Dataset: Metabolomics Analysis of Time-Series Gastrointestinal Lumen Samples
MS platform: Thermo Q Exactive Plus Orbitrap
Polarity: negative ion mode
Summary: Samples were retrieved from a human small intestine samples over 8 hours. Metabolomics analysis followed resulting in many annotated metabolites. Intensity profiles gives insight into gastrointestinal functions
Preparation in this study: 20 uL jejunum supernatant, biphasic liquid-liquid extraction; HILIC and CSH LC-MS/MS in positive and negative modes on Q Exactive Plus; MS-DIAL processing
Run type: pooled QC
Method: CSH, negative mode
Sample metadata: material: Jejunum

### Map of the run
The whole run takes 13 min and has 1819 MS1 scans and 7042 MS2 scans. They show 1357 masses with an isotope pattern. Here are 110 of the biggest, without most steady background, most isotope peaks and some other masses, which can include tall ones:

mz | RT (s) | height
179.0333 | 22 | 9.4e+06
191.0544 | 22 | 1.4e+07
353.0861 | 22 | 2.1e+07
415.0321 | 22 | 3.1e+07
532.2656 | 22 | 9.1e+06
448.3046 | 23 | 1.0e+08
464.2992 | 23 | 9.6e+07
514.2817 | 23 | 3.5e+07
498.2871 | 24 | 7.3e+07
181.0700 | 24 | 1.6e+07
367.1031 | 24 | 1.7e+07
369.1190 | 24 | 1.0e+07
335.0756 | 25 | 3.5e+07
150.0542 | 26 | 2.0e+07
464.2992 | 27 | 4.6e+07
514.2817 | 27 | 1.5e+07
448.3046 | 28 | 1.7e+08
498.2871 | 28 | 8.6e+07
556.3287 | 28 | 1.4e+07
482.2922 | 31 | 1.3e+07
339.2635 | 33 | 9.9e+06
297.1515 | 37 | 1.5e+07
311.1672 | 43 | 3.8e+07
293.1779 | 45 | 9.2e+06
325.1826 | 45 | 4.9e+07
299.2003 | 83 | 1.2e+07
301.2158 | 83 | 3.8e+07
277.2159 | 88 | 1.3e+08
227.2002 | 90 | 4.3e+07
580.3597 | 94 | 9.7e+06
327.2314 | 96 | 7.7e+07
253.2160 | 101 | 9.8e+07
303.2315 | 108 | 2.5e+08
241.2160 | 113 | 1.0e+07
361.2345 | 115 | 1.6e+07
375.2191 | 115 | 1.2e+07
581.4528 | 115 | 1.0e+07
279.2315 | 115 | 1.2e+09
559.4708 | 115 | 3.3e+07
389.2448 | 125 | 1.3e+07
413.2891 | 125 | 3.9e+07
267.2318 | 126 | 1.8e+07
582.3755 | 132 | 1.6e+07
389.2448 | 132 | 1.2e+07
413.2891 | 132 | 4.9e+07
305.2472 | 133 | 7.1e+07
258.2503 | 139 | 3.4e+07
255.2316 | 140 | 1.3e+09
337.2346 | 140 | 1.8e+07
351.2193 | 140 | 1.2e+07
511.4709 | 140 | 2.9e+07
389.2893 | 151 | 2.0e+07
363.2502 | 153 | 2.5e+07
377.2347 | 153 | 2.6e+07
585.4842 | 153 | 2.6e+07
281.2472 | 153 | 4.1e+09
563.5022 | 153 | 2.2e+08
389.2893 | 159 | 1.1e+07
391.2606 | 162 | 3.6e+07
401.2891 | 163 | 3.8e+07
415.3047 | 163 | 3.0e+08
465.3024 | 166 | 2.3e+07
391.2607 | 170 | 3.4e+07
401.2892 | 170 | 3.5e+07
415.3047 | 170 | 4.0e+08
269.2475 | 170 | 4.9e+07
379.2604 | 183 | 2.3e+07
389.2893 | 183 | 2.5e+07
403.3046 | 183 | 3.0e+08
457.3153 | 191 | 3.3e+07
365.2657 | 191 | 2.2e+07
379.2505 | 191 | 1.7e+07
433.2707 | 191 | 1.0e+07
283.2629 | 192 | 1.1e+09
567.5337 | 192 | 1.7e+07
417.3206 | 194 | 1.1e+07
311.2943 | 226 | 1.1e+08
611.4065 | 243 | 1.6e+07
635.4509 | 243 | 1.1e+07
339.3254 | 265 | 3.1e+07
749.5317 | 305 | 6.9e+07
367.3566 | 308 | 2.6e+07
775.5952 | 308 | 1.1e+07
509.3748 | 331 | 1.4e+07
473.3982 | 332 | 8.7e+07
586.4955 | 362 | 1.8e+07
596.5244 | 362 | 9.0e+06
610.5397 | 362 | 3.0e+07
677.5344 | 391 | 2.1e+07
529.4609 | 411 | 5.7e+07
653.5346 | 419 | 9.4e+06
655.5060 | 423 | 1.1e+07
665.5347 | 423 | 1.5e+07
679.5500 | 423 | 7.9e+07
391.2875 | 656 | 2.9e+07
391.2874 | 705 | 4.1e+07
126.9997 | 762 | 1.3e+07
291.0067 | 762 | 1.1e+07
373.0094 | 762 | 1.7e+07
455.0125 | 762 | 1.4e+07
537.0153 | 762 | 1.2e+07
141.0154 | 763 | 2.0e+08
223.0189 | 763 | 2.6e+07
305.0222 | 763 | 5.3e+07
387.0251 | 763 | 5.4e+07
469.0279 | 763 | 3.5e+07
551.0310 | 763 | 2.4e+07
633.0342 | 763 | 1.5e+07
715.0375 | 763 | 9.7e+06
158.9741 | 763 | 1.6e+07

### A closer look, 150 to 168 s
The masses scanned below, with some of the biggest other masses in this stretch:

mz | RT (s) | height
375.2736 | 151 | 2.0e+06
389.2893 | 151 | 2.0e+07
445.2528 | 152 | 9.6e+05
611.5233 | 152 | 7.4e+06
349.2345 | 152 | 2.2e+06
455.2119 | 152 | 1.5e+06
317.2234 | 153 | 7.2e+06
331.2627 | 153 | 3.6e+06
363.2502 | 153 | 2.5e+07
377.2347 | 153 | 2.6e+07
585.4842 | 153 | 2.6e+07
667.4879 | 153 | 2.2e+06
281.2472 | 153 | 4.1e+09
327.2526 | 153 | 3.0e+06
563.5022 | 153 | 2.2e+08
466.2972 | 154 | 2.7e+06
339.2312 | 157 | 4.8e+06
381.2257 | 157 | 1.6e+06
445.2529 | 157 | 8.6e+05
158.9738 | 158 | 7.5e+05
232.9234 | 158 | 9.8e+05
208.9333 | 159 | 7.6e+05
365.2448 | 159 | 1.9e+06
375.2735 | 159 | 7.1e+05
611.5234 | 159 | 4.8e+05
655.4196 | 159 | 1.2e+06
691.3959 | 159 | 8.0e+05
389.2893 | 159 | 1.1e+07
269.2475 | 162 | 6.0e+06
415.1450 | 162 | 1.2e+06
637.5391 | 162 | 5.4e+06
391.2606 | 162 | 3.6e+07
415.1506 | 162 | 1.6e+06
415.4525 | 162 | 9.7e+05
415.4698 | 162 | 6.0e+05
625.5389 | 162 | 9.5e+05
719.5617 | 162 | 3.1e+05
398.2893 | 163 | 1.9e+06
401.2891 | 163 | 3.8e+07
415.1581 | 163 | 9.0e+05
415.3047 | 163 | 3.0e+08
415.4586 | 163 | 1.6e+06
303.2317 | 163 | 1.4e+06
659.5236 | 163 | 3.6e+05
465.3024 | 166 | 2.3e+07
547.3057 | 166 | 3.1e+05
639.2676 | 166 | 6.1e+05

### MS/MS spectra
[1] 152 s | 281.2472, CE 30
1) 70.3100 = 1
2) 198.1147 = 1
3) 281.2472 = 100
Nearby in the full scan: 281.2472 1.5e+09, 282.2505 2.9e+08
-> Composition C18H33O2-; not identified further. May be an in-source fragment.

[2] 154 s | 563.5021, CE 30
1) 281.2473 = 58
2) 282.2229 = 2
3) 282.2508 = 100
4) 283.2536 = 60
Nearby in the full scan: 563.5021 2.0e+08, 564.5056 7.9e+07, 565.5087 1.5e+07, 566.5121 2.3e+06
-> Appears at about the same time as scan 1, and the two masses fit one molecule, C18H34O2, as [M-H]- there and [2M-H]- here. That would make the ion C36H67O4-.

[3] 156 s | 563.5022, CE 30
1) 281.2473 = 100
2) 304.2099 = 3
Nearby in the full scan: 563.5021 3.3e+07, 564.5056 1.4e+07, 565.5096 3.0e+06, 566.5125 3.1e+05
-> Elutes with scan 1, and the two masses fit one molecule, C18H34O2, as [M-H]- there and [2M-H]- here. The ion is then C36H67O4-.
Peak assignments: m/z 281.2473 C18H33O2-

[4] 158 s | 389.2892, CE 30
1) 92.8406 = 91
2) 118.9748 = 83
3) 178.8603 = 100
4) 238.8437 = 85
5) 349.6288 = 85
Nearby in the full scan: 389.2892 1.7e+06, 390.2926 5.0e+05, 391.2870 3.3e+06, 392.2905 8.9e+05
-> Ion formula probably C21H41O6-. A better scan would help confirm this. Much of the strong signal is not assigned to this ion.

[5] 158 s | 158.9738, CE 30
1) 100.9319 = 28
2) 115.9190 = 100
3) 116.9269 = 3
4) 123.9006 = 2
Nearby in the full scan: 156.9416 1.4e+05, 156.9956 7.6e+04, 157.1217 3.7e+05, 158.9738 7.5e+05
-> Likely inorganic or metal-containing ion.

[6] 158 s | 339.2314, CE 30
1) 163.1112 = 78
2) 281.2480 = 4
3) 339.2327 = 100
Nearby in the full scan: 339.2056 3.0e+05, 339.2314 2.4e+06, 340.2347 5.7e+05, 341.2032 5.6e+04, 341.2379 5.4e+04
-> [M-H]- of C23H32O2; best candidate, uncertain: 2,2`-Methylenebis(6-tert-butyl-p-cresol), Cc1cc(Cc2cc(C)cc(C(C)(C)C)c2O)c(O)c(C(C)(C)C)c1. Class: Benzene and substituted derivatives.
Peak assignments: m/z 163.1112 C11H15O- loss of C12H16O; m/z 339.2327 precursor
Ranked candidates for C23H32O2 [M-H]-: 2,2`-Methylenebis(6-tert-butyl-p-cresol), Cc1cc(Cc2cc(C)cc(C(C)(C)C)c2O)c(O)c(C(C)(C)C)c1 (0.51); Cc1cc(O)c(C(C)(C)C)cc1Cc1cc(C(C)(C)C)c(O)cc1C (0.03); other (0.46)

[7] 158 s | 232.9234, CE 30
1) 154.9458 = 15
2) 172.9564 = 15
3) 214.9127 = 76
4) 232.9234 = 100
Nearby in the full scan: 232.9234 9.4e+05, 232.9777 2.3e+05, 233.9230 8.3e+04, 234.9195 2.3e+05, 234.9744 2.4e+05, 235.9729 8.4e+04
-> Likely inorganic or metal-containing ion.

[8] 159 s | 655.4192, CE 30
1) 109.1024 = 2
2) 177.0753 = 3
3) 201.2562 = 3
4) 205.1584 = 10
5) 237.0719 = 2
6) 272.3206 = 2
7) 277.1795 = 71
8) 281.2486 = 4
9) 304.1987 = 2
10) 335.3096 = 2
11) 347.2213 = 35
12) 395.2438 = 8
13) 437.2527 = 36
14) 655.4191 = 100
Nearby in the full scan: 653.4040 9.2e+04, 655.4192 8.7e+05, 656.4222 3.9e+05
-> [M-H]- of C39H60O8; best candidate, uncertain: CC(C)(C)c1cc(CCC(=O)OCC(CO)(CO)COC(=O)CCc2cc(C(C)(C)C)c(O)c(C(C)(C)C)c2)cc(C(C)(C)C)c1O. Class: Benzene and substituted derivatives.
Peak assignments: m/z 177.0753 C7H13O5-; m/z 205.1584 C14H21O-; m/z 277.1795 C17H25O3-; m/z 347.2213 C21H31O4-; m/z 437.2527 C24H37O7-; m/z 655.4191 precursor
Ranked candidates for C39H60O8 [M-H]-: CC(C)(C)c1cc(CCC(=O)OCC(CO)(CO)COC(=O)CCc2cc(C(C)(C)C)c(O)c(C(C)(C)C)c2)cc(C(C)(C)C)c1O (0.64); other (0.36)

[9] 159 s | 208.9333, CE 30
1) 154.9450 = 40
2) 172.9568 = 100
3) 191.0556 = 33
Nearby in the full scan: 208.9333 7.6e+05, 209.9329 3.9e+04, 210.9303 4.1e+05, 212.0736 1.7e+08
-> Composition C7H4Cl3O-; not identified further. A better scan would help confirm this.

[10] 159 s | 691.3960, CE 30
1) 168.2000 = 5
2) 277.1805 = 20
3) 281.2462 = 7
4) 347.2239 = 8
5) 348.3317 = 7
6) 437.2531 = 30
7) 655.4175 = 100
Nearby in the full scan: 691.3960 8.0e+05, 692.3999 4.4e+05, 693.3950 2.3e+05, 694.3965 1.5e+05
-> Comes out with scan 8, and together they fit one molecule, C39H60O8, as [M-H]- there and [M+Cl]- here. That would make the ion C39H60ClO8-.
Peak assignments: m/z 281.2462 C18H33O2-; m/z 437.2531 C24H37O7-; m/z 655.4175 C39H59O8- loss of HCl
Ranked candidates for C39H60O8 [M+Cl]-: CC(C)(C)c1cc(CCC(=O)OCC(CO)(CO)COC(=O)CCc2cc(C(C)(C)C)c(O)c(C(C)(C)C)c2)cc(C(C)(C)C)c1O (0.50); CC(C)(C)c1cc(CCC(=O)OCOCCCOCOC(=O)CCc2cc(C(C)(C)C)c(O)c(C(C)(C)C)c2)cc(C(C)(C)C)c1O (0.03); CC(COCOC(=O)CCc1cc(C(C)(C)C)c(O)c(C(C)(C)C)c1)OCOC(=O)CCc1cc(C(C)(C)C)c(O)c(C(C)(C)C)c1 (0.03); other (0.44)

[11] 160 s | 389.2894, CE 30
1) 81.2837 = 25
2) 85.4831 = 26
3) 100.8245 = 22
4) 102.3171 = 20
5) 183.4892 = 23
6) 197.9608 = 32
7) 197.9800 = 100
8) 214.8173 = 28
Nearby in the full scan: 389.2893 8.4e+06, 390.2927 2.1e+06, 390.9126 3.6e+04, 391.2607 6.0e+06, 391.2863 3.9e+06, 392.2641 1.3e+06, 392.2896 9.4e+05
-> Ion formula probably C21H41O6-. A better scan would help confirm this. Much of the strong signal is not assigned to this ion.

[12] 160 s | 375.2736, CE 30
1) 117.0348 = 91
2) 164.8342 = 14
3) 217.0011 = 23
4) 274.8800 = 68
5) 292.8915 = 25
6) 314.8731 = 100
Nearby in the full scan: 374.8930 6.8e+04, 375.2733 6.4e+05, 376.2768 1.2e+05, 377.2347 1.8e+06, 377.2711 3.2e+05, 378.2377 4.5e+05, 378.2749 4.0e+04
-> Comes out with scan 4, and together they fit one molecule, C19H38O4, as [M+CH3COO]- there and [M+HCOO]- here. So this ion is probably C20H39O6-.

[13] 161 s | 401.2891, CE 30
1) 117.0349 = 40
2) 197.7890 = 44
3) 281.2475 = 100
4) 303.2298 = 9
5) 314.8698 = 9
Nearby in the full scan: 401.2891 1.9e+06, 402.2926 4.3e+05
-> Composition C22H41O6-; not identified further.
Peak assignments: m/z 117.0349 C8H5O-; m/z 281.2475 C18H33O2- loss of C4H8O4

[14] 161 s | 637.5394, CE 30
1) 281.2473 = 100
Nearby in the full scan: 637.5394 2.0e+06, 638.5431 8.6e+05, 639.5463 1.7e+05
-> Composition C39H73O6-; not identified further. A better scan would help confirm this.
Peak assignments: m/z 281.2473 C18H33O2-

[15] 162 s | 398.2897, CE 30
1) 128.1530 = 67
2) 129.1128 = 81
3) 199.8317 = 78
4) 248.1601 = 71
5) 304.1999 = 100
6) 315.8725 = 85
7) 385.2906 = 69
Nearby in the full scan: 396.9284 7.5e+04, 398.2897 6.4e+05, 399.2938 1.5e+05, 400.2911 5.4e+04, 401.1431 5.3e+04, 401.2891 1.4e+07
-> Ion formula probably C22H40NO5-. Much of the strong signal is not assigned to this ion.

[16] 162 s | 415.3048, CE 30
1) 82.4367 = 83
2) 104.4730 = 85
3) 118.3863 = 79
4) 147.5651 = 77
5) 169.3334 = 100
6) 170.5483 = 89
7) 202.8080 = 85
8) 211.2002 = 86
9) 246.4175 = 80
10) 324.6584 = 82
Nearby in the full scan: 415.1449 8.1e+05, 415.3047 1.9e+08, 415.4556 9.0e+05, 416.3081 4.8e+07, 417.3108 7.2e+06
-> Appears at about the same time as scan 13, and the two masses fit one molecule, C21H40O4, as [M+HCOO]- there and [M+CH3COO]- here. That would make the ion C23H43O6-.

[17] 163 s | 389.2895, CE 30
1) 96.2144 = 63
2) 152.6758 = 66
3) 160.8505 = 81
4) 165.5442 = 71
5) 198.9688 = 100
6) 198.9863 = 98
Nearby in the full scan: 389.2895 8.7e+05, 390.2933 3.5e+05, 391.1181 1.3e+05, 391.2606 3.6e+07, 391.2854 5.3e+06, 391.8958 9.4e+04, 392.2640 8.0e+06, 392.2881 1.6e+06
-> Ion formula probably C21H41O6-. A better scan would help confirm this. Much of the strong signal is not assigned to this ion.

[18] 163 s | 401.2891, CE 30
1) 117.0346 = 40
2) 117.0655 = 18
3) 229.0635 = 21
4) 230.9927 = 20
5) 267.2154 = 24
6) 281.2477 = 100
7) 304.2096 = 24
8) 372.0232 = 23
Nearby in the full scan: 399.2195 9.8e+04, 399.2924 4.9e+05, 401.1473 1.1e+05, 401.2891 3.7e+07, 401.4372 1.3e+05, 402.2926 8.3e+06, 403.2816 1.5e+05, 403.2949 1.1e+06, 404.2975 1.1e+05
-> A weak lead: MG 18:1, C21H40O4, [M+HCOO]-.
Peak assignments: m/z 117.0346 C8H5O-; m/z 281.2477 C18H33O2- loss of C4H8O4

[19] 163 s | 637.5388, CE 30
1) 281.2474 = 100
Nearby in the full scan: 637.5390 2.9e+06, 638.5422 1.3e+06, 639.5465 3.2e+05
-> Composition C39H73O6-; not identified further.
Peak assignments: m/z 281.2474 C18H33O2-

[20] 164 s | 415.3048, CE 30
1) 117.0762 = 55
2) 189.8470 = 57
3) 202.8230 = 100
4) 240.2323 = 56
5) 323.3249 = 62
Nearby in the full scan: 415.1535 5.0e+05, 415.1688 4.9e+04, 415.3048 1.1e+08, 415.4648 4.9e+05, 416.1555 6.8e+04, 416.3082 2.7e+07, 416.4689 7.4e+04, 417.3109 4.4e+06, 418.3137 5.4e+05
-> Appears at about the same time as scan 18, and the two masses fit one molecule, C21H40O4, as [M+HCOO]- there and [M+CH3COO]- here. That would make the ion C23H43O6-.

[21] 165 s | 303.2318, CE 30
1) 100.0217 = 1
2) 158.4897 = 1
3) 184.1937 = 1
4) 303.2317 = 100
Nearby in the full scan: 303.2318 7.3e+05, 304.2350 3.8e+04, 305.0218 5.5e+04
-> Ion formula probably C20H31O2-. May be an in-source fragment.

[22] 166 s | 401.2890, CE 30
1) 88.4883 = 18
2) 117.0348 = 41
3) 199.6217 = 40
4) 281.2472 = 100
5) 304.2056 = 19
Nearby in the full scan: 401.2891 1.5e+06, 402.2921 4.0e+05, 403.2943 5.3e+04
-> Composition C22H41O6-; not identified further. A better scan would help confirm this.
Peak assignments: m/z 117.0348 C8H5O-; m/z 281.2472 C18H33O2- loss of C4H8O4

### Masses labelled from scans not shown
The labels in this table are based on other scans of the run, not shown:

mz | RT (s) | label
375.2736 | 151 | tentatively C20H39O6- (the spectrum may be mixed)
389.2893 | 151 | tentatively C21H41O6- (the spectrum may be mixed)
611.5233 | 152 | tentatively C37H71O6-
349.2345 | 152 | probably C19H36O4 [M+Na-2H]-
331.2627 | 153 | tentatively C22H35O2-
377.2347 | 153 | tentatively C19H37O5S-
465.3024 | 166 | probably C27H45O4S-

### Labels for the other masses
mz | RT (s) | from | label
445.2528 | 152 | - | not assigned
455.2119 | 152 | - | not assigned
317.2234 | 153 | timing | probably [M+Cl]- of the molecule that gives 281.2472 (C18H34O2)
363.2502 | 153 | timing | probably [M-H+CH3COONa]- of the molecule that gives 281.2472 (C18H34O2)
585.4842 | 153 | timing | probably [2M+Na-2H]- of the molecule that gives 281.2472 (C18H34O2)
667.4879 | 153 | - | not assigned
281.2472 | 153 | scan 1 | probably C18H33O2-, which with 317.2234, 363.2502, 563.5022 and 585.4842 fits [M-H]- of C18H34O2
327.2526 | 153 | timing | probably [M-H]- of the molecule that gives 349.2345 (C19H36O4)
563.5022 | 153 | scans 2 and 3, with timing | probably [2M-H]- of the molecule that gives 281.2472 (C18H34O2)
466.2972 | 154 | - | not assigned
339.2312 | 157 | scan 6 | tentatively 2,2`-Methylenebis(6-tert-butyl-p-cresol), C23H32O2 [M-H]-, usually a lab contaminant
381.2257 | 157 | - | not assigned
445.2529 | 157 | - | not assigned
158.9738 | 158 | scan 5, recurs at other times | probably an inorganic or metal-containing ion (perhaps background, or a peak's tail)
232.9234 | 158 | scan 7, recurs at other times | probably an inorganic or metal-containing ion (perhaps background, or a peak's tail)
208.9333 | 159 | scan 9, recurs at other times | probably C7H4Cl3O- (perhaps background, or a peak's tail)
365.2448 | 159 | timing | probably [M+Cl]- of the molecule that gives 389.2893 (tentatively C19H38O4)
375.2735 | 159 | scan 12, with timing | probably [M+HCOO]- of the molecule that gives 389.2893 (tentatively C19H38O4)
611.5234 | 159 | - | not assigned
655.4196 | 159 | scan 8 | tentatively CC(C)(C)c1cc(CCC(=O)OCC(CO)(CO)COC(=O)CCc2cc(C(C)(C)C)c(O)c(C(C)(C)C)c2)cc(C(C)(C)C)c1O, C39H60O8 [M-H]-, usually a lab contaminant
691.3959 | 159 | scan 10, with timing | probably [M+Cl]- of the molecule that gives 655.4196 (C39H60O8), usually a lab contaminant
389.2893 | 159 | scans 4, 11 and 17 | tentatively C21H41O6- (the spectrum may be mixed), which with 375.2735 and 365.2448 fits [M+CH3COO]- of C19H38O4
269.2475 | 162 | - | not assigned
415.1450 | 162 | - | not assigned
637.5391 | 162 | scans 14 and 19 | probably C39H73O6-
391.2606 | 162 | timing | probably [M+Cl]- of the molecule that gives 401.2891 (tentatively MG 18:1)
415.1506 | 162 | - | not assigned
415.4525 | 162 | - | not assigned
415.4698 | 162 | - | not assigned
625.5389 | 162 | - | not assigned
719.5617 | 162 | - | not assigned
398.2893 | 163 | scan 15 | tentatively C22H40NO5- (the spectrum may be mixed)
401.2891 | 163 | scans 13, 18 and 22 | tentatively MG 18:1, C21H40O4 [M+HCOO]-
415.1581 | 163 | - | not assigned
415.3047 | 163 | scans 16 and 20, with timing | probably [M+CH3COO]- of the molecule that gives 401.2891 (tentatively MG 18:1)
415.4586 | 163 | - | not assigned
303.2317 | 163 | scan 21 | tentatively C20H31O2-
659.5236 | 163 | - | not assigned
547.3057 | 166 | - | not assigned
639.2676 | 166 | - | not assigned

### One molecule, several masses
- At 152 s, 2 masses probably come from one molecule, C19H36O4: 349.2345 [M+Na-2H]- and 327.2526 [M-H]-.
- At 153 s, 5 masses probably come from one molecule, C18H34O2: 281.2472 [M-H]-, 317.2234 [M+Cl]-, 363.2502 [M-H+CH3COONa]-, 563.5022 [2M-H]- and 585.4842 [2M+Na-2H]-.
- At 159 s, 2 masses probably come from one molecule, tentatively CC(C)(C)c1cc(CCC(=O)OCC(CO)(CO)COC(=O)CCc2cc(C(C)(C)C)c(O)c(C(C)(C)C)c2)cc(C(C)(C)C)c1O (C39H60O8), usually a lab contaminant: 655.4196 [M-H]- and 691.3959 [M+Cl]-.
- At 159 s, 3 masses probably come from one molecule, C19H38O4: 389.2893 [M+CH3COO]-, 375.2735 [M+HCOO]- and 365.2448 [M+Cl]-.
- At 163 s, 3 masses probably come from one molecule, tentatively MG 18:1 (C21H40O4): 401.2891 [M+HCOO]-, 415.3047 [M+CH3COO]- and 391.2606 [M+Cl]-.